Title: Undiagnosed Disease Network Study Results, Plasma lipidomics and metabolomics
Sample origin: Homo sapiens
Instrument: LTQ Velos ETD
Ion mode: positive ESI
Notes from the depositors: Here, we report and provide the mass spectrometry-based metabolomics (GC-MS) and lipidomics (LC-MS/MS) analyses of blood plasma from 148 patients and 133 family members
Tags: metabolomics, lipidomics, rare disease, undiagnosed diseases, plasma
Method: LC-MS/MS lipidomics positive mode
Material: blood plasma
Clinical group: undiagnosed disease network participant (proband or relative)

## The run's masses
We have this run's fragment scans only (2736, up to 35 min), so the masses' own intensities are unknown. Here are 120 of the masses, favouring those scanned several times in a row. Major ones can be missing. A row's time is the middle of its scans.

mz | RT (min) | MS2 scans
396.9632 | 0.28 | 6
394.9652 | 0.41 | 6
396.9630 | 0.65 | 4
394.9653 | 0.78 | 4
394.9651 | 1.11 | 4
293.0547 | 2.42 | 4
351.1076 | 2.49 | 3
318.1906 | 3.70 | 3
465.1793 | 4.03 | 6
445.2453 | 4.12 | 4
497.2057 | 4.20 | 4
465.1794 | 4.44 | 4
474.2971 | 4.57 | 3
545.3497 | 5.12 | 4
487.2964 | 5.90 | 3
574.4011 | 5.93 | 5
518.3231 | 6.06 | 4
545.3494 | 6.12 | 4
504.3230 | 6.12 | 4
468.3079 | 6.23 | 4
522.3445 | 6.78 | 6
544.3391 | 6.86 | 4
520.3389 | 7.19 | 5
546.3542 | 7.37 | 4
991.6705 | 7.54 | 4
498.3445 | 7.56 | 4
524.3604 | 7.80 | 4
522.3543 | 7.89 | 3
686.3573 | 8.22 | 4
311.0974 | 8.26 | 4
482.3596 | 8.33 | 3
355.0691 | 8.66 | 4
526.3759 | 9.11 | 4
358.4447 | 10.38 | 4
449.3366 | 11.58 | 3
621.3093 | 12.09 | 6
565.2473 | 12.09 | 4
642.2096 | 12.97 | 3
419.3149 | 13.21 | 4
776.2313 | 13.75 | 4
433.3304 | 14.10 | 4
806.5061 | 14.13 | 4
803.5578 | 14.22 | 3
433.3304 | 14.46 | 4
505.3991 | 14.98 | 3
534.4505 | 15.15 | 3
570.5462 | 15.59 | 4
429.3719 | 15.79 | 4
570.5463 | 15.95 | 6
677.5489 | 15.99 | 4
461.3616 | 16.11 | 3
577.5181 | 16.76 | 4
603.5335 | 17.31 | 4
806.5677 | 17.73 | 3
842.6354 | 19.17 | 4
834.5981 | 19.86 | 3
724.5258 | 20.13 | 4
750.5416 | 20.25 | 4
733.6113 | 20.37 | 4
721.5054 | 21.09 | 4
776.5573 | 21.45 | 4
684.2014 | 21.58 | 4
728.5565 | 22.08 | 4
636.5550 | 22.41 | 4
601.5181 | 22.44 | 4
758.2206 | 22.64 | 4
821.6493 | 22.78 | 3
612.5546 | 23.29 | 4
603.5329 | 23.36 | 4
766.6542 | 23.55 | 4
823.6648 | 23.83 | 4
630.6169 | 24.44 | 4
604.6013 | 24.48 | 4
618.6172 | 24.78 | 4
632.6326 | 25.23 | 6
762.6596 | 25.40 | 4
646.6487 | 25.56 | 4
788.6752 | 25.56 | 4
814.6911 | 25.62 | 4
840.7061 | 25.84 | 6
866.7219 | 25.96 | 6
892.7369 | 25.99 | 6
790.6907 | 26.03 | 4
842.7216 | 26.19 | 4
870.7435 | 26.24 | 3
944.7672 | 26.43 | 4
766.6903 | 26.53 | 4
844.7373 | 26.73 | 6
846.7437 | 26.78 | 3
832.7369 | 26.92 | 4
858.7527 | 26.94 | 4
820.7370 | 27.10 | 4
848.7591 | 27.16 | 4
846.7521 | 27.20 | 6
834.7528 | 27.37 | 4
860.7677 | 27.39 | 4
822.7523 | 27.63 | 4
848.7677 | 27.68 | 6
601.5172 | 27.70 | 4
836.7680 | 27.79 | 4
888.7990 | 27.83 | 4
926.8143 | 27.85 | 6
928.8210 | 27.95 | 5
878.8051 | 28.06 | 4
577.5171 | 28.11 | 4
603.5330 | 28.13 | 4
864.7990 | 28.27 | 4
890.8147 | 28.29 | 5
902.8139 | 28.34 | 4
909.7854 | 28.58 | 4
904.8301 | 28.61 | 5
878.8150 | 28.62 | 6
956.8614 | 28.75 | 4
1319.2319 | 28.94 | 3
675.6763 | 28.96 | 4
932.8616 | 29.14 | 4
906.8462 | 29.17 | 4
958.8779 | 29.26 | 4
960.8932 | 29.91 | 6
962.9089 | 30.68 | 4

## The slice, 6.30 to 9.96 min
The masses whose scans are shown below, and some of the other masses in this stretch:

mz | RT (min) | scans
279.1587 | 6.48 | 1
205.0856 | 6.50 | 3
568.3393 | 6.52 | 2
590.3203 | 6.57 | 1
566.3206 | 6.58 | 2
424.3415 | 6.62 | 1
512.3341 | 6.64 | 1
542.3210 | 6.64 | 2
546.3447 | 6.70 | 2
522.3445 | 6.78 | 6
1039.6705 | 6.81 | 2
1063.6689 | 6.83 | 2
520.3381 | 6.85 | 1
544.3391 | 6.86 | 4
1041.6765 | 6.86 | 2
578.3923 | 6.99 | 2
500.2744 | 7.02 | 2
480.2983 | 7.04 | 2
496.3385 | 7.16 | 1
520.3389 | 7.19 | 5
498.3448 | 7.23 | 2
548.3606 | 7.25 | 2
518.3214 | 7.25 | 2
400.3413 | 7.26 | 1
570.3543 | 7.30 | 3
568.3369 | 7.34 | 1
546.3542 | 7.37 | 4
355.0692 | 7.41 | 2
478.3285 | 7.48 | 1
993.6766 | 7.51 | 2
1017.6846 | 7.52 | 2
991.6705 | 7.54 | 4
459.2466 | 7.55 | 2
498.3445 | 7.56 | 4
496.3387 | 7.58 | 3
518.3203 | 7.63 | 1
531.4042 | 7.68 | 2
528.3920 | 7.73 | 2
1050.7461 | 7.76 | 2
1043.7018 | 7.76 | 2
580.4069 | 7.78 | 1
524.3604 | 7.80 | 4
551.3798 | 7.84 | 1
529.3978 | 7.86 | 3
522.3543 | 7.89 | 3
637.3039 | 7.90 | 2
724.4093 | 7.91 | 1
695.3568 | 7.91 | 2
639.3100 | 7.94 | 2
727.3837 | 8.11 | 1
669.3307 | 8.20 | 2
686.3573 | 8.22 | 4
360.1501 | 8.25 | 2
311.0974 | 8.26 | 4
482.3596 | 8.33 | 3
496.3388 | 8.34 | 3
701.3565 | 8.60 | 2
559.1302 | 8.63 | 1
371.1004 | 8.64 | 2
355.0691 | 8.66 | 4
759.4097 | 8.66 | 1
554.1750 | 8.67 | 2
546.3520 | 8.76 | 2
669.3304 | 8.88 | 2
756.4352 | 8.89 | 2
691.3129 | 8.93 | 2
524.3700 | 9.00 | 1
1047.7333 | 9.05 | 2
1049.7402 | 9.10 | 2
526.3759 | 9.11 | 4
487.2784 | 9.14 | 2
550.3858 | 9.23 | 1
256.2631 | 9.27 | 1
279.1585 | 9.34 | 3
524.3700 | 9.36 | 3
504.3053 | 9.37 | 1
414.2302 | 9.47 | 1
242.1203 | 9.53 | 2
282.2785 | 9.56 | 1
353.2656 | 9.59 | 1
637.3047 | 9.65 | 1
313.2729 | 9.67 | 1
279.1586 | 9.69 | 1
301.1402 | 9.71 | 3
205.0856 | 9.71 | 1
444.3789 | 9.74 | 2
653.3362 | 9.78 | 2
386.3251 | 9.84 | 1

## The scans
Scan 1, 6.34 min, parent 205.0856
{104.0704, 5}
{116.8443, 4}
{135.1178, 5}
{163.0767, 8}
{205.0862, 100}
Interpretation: Ion formula C12H13O3+; adduct and structure open. This scan alone may not settle the call.

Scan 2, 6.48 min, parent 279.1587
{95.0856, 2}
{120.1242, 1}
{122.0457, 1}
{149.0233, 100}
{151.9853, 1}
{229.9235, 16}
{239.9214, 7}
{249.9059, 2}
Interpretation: Likely formula C16H22O4 ([M+H]+, ion C16H23O4+). Class: Benzene and substituted derivatives.
Annotated peaks:
- 149.0233: C8H5O3+

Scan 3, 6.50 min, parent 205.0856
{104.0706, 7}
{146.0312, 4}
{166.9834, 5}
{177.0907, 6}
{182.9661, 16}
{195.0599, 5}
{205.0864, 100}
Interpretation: Tentative composition C12H13O3+. This scan alone may not settle the call.

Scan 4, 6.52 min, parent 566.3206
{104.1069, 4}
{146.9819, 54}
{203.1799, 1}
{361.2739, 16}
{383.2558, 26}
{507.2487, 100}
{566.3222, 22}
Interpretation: Likely the lipid LPC 20:4 (C28H50NO7P, [M+Na]+).
Annotated peaks:
- 146.9819: C2H5NaO4P+
- 361.2739: C23H37O3+
- 507.2487: C25H41NaO7P+
- 566.3222: precursor

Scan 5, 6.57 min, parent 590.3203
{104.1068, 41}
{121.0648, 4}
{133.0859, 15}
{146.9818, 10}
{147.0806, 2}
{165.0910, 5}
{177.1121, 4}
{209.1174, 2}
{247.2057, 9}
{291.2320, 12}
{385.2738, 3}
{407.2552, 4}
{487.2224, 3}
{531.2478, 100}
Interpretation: A weak lead: LPC 22:6, C30H50NO7P, [M+Na]+.
Annotated peaks:
- 104.1068: C5H14NO+
- 121.0648: C8H9O+
- 146.9818: C2H5NaO4P+
- 165.0910: C10H13O2+
- 247.2057: C17H27O+
- 291.2320: C19H31O2+
- 531.2478: C27H41NaO7P+

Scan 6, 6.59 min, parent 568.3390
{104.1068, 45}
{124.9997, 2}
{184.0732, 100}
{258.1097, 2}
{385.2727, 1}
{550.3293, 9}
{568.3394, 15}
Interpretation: Elutes with scan 5, and the two masses fit one molecule, C30H50NO7P, as [M+Na]+ there and [M+H]+ here. [M+H]+ of LPC 22:6, C30H50NO7P (rule-based lipid annotation).
Annotated peaks:
- 104.1068: C5H14NO+
- 184.0732: C5H15NO4P+
- 550.3293: C30H49NO6P+
- 568.3394: precursor

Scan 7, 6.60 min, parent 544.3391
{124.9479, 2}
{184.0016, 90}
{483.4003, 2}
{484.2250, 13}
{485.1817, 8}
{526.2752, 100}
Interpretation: Tentative composition C28H51NO7P+. This scan alone may not settle the call. Some main peaks are unassigned, so the spectrum may be mixed.

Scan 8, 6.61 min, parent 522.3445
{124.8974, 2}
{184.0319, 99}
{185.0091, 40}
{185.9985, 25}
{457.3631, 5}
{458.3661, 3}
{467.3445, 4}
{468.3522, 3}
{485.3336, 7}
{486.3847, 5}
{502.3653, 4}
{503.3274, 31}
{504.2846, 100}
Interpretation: Tentative composition C26H51NO7P+. The selected precursor is its M+2 isotope peak.

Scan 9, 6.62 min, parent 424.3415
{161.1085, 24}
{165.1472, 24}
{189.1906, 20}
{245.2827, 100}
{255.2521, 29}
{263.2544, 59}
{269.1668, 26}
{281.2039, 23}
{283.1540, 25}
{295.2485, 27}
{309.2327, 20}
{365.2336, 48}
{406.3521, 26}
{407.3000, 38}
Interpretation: Tentative composition C25H46NO4+. This scan alone may not settle the call. Some main peaks are unassigned, so the spectrum may be mixed.

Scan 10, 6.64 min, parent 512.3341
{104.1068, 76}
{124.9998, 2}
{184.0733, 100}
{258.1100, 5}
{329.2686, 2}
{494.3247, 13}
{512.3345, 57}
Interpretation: A weak lead: LPC 16:0;O, C24H50NO8P, [M+H]+.
Annotated peaks:
- 104.1068: C5H14NO+
- 184.0733: C5H15NO4P+
- 258.1100: C8H21NO6P+
- 494.3247: C24H49NO7P+
- 512.3345: precursor

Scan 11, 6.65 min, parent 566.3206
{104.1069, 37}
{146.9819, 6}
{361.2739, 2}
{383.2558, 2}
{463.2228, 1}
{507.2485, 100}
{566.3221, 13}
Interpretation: Likely the lipid LPC 20:4 (C28H50NO7P, [M+Na]+).
Annotated peaks:
- 104.1069: C5H14NO+
- 146.9819: C2H5NaO4P+
- 507.2485: C25H41NaO7P+
- 566.3221: precursor

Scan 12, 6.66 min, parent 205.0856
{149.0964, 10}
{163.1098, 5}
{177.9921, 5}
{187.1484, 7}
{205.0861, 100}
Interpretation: Tentative composition C12H13O3+.

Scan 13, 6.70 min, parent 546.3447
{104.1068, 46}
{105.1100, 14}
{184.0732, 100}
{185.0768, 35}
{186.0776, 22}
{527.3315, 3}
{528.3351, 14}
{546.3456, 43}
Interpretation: Mass differences fit H2O to 528.3351. Small ions: 104.1068 C5H14NO+.

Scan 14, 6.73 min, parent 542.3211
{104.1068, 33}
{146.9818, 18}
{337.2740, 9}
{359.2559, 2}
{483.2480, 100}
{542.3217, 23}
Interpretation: Likely formula C26H50NO7P ([M+Na]+, ion C26H50NNaO7P+).
Annotated peaks:
- 104.1068: C5H14NO+
- 146.9818: C2H5NaO4P+
- 337.2740: C21H37O3+
- 483.2480: C23H41NaO7P+
- 542.3217: precursor

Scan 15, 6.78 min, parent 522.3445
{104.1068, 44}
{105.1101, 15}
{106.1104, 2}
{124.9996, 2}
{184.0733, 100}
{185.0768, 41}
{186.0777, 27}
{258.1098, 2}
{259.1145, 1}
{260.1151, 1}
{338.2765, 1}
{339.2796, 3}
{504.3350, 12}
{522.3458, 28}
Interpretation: A weak lead: LPC 18:2, C26H50NO7P, [M+H]+. The selected precursor is its M+2 isotope peak.

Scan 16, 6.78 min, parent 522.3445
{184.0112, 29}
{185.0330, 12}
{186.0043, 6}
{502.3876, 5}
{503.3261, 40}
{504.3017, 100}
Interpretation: Tentative composition C26H51NO7P+. The selected precursor is its M+2 isotope peak.

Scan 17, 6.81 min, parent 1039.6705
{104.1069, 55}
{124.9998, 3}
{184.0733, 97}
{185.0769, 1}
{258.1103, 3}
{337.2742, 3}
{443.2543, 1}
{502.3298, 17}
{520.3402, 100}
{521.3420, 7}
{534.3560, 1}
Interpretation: Tentative composition C52H101N2O14P2+. Class: Glycerophospholipids.
Annotated peaks:
- 104.1069: C5H14NO+
- 184.0733: C5H15NO4P+

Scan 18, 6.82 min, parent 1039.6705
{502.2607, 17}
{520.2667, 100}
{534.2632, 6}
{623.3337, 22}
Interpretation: Tentative composition C52H101N2O14P2+. This scan alone may not settle the call. Some main peaks are unassigned, so the spectrum may be mixed.

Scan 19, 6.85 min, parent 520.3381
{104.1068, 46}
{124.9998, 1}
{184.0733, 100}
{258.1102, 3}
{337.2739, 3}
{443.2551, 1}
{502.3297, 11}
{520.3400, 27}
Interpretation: LPC 18:2, C26H50NO7P, [M+H]+; lysophosphatidylcholine by its class-specific fragments. Double-bond position and branching are not determined.
Annotated peaks:
- 104.1068: C5H14NO+
- 184.0733: C5H15NO4P+
- 502.3297: C26H49NO6P+
- 520.3400: precursor

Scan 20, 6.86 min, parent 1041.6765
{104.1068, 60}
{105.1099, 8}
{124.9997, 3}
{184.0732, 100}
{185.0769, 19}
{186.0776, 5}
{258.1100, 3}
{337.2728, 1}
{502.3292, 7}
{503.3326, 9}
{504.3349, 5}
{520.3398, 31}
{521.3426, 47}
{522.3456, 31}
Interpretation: Tentative composition C52H101N2O14P2+. The selected precursor is its M+2 isotope peak.

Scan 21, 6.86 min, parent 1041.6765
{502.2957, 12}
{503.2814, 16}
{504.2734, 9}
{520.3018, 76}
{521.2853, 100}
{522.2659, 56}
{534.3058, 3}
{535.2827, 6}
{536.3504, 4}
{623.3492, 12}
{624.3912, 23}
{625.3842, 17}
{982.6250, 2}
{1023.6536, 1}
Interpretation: Tentative composition C52H101N2O14P2+. The selected precursor is its M+2 isotope peak.

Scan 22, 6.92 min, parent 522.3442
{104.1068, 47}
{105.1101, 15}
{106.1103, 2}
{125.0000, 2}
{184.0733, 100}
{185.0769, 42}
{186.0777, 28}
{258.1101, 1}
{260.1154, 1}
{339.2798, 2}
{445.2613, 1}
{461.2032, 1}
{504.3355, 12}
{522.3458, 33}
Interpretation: Mass differences fit H2O to 504.3355. Small ions: 104.1068 C5H14NO+.

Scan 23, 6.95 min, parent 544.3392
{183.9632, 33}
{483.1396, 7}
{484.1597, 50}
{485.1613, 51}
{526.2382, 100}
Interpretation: Ion formula C28H51NO7P+; adduct and structure open. This scan alone may not settle the call. Some main peaks are unassigned, so the spectrum may be mixed.

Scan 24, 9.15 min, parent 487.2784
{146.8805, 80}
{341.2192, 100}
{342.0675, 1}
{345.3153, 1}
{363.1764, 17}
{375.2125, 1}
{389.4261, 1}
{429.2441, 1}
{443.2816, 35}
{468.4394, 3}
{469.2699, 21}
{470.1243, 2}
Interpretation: Tentative composition C23H45NaO7P+. This scan alone may not settle the call.

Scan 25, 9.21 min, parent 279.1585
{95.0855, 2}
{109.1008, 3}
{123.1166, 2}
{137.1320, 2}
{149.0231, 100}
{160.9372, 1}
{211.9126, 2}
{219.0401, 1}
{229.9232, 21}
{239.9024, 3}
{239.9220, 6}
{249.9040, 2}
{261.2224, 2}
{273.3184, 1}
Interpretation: Likely formula C16H22O4 ([M+H]+, ion C16H23O4+). Class: Benzene and substituted derivatives.
Annotated peaks:
- 149.0231: C8H5O3+

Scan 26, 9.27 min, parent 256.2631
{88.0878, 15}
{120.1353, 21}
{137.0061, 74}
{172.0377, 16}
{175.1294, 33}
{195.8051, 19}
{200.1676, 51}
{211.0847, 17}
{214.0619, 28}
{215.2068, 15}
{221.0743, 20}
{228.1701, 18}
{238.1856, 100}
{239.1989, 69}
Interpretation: Tentative composition C16H34NO+. Some main peaks are unassigned, so the spectrum may be mixed.

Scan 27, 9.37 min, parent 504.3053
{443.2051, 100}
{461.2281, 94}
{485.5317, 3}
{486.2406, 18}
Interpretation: Tentative composition C23H48NNaO7P+. This scan alone may not settle the call. Some main peaks are unassigned, so the spectrum may be mixed.

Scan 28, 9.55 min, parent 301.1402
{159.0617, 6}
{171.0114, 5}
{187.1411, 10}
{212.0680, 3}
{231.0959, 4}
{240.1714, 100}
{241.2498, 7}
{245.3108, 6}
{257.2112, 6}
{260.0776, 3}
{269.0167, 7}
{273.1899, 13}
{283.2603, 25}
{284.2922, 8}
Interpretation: Ion formula C16H22NaO4+; adduct and structure open. This ion alone may not settle the call. Some main peaks are unassigned, so the spectrum may be mixed.

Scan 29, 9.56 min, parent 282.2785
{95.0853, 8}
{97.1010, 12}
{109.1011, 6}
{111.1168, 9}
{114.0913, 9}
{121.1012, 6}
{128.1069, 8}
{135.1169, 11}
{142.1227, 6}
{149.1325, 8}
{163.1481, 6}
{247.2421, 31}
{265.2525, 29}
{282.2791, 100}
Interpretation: A weak lead: FA 18:1 amide, C18H35NO, [M+H]+.
Annotated peaks:
- 95.0853: C7H11+
- 97.1010: C7H13+
- 109.1011: C8H13+
- 111.1168: C8H15+
- 114.0913: C6H12NO+
- 121.1012: C9H13+
- 128.1069: C7H14NO+
- 135.1169: C10H15+
- 142.1227: C8H16NO+
- 149.1325: C11H17+
- 247.2421: C18H31+
- 265.2525: C18H33O+
- 282.2791: precursor

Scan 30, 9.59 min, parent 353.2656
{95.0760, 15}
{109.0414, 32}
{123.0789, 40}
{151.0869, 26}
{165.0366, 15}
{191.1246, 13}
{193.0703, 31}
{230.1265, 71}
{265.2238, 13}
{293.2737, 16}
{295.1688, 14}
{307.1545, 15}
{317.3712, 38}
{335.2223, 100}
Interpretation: Small ions: 151.0869 C8H11N2O+.

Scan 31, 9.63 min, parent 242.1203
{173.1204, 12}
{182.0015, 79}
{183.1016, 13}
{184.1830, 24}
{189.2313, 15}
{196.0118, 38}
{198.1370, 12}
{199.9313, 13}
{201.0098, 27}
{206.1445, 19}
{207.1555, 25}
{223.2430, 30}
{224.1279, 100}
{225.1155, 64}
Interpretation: Tentative composition C12H20NO2S+. This scan alone may not settle the call. Some main peaks are unassigned, so the spectrum may be mixed.

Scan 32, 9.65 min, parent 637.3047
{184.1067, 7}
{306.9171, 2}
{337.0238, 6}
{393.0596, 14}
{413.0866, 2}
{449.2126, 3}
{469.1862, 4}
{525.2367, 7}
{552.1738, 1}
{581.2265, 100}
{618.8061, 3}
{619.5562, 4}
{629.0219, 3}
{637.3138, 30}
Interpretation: Tentative composition C33H51O8P2+. This scan alone may not settle the call. Some main peaks are unassigned, so the spectrum may be mixed.

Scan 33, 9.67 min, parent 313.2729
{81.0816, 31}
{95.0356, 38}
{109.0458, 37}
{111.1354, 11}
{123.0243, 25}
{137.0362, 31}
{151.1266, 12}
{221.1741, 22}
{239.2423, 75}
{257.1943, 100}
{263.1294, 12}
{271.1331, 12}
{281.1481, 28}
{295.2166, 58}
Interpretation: Tentative composition C19H37O3+. This scan alone may not settle the call. Some main peaks are unassigned, so the spectrum may be mixed.

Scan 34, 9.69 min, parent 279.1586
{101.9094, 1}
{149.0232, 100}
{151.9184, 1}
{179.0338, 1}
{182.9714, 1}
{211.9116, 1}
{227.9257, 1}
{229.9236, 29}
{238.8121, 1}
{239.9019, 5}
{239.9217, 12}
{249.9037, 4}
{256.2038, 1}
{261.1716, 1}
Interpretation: Tentatively Dibutyl phthalate, CCCCOC(=O)c1ccccc1C(=O)OCCCC or a related isomer (C16H22O4, [M+H]+).
Annotated peaks:
- 149.0232: C8H5O3+
Possible structures for C16H22O4 [M+H]+ (probability):
- Dibutyl phthalate, CCCCOC(=O)c1ccccc1C(=O)OCCCC: 35%
- other: 65%

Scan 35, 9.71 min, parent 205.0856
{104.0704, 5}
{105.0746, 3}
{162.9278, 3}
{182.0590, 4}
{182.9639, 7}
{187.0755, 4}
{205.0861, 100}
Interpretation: Tentative composition C12H13O3+. This scan alone may not settle the call.

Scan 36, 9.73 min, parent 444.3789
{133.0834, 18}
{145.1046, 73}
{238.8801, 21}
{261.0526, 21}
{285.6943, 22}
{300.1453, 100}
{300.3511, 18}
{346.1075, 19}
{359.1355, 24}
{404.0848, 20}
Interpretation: Likely siloxane background ion. This scan alone may not settle the call.

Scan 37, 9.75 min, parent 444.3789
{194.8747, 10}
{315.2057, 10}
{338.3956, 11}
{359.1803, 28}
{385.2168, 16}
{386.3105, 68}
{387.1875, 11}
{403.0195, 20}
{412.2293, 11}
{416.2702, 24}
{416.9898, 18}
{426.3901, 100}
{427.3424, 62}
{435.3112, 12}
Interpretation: Likely siloxane background ion. This scan alone may not settle the call.

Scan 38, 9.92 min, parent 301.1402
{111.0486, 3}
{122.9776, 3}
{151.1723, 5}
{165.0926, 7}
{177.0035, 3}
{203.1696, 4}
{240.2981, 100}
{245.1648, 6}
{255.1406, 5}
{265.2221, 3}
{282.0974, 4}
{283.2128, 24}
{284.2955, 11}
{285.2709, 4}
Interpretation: Ion formula C16H22NaO4+; adduct and structure open. This ion alone may not settle the call. Some main peaks are unassigned, so the spectrum may be mixed.

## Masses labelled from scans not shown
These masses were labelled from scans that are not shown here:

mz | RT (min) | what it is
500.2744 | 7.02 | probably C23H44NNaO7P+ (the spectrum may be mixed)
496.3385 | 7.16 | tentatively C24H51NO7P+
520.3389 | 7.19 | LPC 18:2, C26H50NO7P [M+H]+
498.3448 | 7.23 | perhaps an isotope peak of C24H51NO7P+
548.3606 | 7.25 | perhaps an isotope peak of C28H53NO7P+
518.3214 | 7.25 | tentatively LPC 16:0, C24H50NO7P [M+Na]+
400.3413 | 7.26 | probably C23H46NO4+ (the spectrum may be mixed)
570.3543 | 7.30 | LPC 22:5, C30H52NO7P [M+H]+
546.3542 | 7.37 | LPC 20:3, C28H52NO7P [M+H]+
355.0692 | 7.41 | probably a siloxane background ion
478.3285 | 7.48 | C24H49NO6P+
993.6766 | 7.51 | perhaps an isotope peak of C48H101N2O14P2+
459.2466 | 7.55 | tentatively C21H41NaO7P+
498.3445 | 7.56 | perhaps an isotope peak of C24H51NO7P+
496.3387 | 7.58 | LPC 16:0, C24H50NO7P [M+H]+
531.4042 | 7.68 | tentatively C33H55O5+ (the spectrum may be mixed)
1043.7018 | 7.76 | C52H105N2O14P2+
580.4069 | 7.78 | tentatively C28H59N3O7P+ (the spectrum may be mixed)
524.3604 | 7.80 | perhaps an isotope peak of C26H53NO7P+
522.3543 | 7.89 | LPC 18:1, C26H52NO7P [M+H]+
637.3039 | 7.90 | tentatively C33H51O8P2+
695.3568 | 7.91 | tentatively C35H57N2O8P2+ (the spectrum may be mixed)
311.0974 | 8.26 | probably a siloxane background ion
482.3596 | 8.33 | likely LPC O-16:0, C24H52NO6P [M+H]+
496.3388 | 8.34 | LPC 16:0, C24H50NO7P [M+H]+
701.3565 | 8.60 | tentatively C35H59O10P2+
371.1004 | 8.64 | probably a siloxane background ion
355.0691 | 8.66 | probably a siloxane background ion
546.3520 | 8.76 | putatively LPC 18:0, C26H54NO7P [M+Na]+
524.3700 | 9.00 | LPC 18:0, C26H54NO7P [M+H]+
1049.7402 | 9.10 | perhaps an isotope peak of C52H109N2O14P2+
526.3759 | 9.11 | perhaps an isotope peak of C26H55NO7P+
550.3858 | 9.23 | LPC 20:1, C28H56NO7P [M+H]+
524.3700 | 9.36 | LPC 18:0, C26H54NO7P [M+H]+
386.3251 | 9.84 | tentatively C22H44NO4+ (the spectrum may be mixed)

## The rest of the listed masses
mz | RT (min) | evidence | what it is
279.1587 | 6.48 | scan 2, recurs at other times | probably C16H22O4 [M+H]+ (perhaps background, or a peak's tail)
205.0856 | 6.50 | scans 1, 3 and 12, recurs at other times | probably C12H13O3+ (perhaps background, or a peak's tail)
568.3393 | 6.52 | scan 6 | LPC 22:6, C30H50NO7P [M+H]+
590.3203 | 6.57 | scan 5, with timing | probably [M+Na]+ of the molecule that gives 568.3393 (LPC 22:6)
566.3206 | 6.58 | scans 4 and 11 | likely LPC 20:4, C28H50NO7P [M+Na]+
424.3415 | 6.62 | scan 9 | tentatively C25H46NO4+ (the spectrum may be mixed)
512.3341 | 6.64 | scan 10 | tentatively LPC 16:0;O, C24H50NO8P [M+H]+
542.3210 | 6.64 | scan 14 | probably C26H50NO7P [M+Na]+
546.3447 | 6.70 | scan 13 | not assigned
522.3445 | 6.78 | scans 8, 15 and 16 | perhaps an isotope peak of C26H51NO7P+
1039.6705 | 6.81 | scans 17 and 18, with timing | probably [2M+H]+ of the molecule that gives 520.3381 (LPC 18:2)
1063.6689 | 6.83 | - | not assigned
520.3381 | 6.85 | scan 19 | LPC 18:2, C26H50NO7P [M+H]+
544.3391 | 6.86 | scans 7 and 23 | tentatively C28H51NO7P+ (the spectrum may be mixed)
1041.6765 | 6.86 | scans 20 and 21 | perhaps an isotope peak of C52H101N2O14P2+
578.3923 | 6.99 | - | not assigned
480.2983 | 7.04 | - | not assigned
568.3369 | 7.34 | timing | probably [M+Na]+ of the molecule that gives 546.3542 (LPC 20:3)
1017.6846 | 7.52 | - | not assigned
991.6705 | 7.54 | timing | probably [2M+H]+ of the molecule that gives 496.3387 (LPC 16:0)
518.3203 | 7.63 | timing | probably [M+Na]+ of the molecule that gives 496.3387 (LPC 16:0)
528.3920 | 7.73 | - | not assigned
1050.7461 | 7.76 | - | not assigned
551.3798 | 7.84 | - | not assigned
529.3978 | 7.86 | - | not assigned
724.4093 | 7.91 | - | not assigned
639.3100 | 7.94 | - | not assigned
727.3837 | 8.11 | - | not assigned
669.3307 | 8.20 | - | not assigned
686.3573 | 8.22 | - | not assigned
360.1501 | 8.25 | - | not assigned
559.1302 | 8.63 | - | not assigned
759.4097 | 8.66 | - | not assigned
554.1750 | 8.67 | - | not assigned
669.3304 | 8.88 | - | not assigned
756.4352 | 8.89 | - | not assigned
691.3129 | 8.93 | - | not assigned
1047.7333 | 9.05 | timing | probably [2M+H]+ of the molecule that gives 524.3700 (LPC 18:0)
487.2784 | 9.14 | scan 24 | tentatively C23H45NaO7P+
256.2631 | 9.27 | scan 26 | tentatively C16H34NO+ (the spectrum may be mixed)
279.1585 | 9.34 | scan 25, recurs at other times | probably C16H22O4 [M+H]+ (perhaps background, or a peak's tail)
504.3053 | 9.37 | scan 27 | tentatively C23H48NNaO7P+ (the spectrum may be mixed)
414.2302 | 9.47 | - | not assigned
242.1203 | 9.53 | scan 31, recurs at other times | tentatively C12H20NO2S+ (the spectrum may be mixed) (perhaps background, or a peak's tail)
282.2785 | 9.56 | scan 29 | tentatively FA 18:1 amide, C18H35NO [M+H]+, usually a lab contaminant
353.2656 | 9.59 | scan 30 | not assigned
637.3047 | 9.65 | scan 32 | tentatively C33H51O8P2+ (the spectrum may be mixed)
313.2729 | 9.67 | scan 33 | tentatively C19H37O3+ (the spectrum may be mixed)
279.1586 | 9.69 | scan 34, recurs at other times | tentatively Dibutyl phthalate or an isomer, C16H22O4 [M+H]+, usually a lab contaminant (perhaps background, or a peak's tail)
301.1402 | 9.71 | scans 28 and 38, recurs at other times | probably C16H22NaO4+ (the spectrum may be mixed) (perhaps background, or a peak's tail)
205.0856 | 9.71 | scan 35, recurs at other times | tentatively C12H13O3+ (perhaps background, or a peak's tail)
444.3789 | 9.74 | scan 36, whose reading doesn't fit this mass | not assigned
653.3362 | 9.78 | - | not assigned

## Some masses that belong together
- At 6.52 min, 2 masses probably come from one molecule, LPC 22:6 (C30H50NO7P): 568.3393 [M+H]+ and 590.3203 [M+Na]+.
- At 6.85 min, 2 masses probably come from one molecule, LPC 18:2 (C26H50NO7P): 520.3381 [M+H]+ and 1039.6705 [2M+H]+.
- At 7.37 min, 2 masses probably come from one molecule, LPC 20:3 (C28H52NO7P): 546.3542 [M+H]+ and 568.3369 [M+Na]+.
- At 7.58 min, 3 masses probably come from one molecule, LPC 16:0 (C24H50NO7P): 496.3387 [M+H]+, 518.3203 [M+Na]+ and 991.6705 [2M+H]+.
- At 9.00 min, 2 masses probably come from one molecule, LPC 18:0 (C26H54NO7P): 524.3700 [M+H]+ and 1047.7333 [2M+H]+.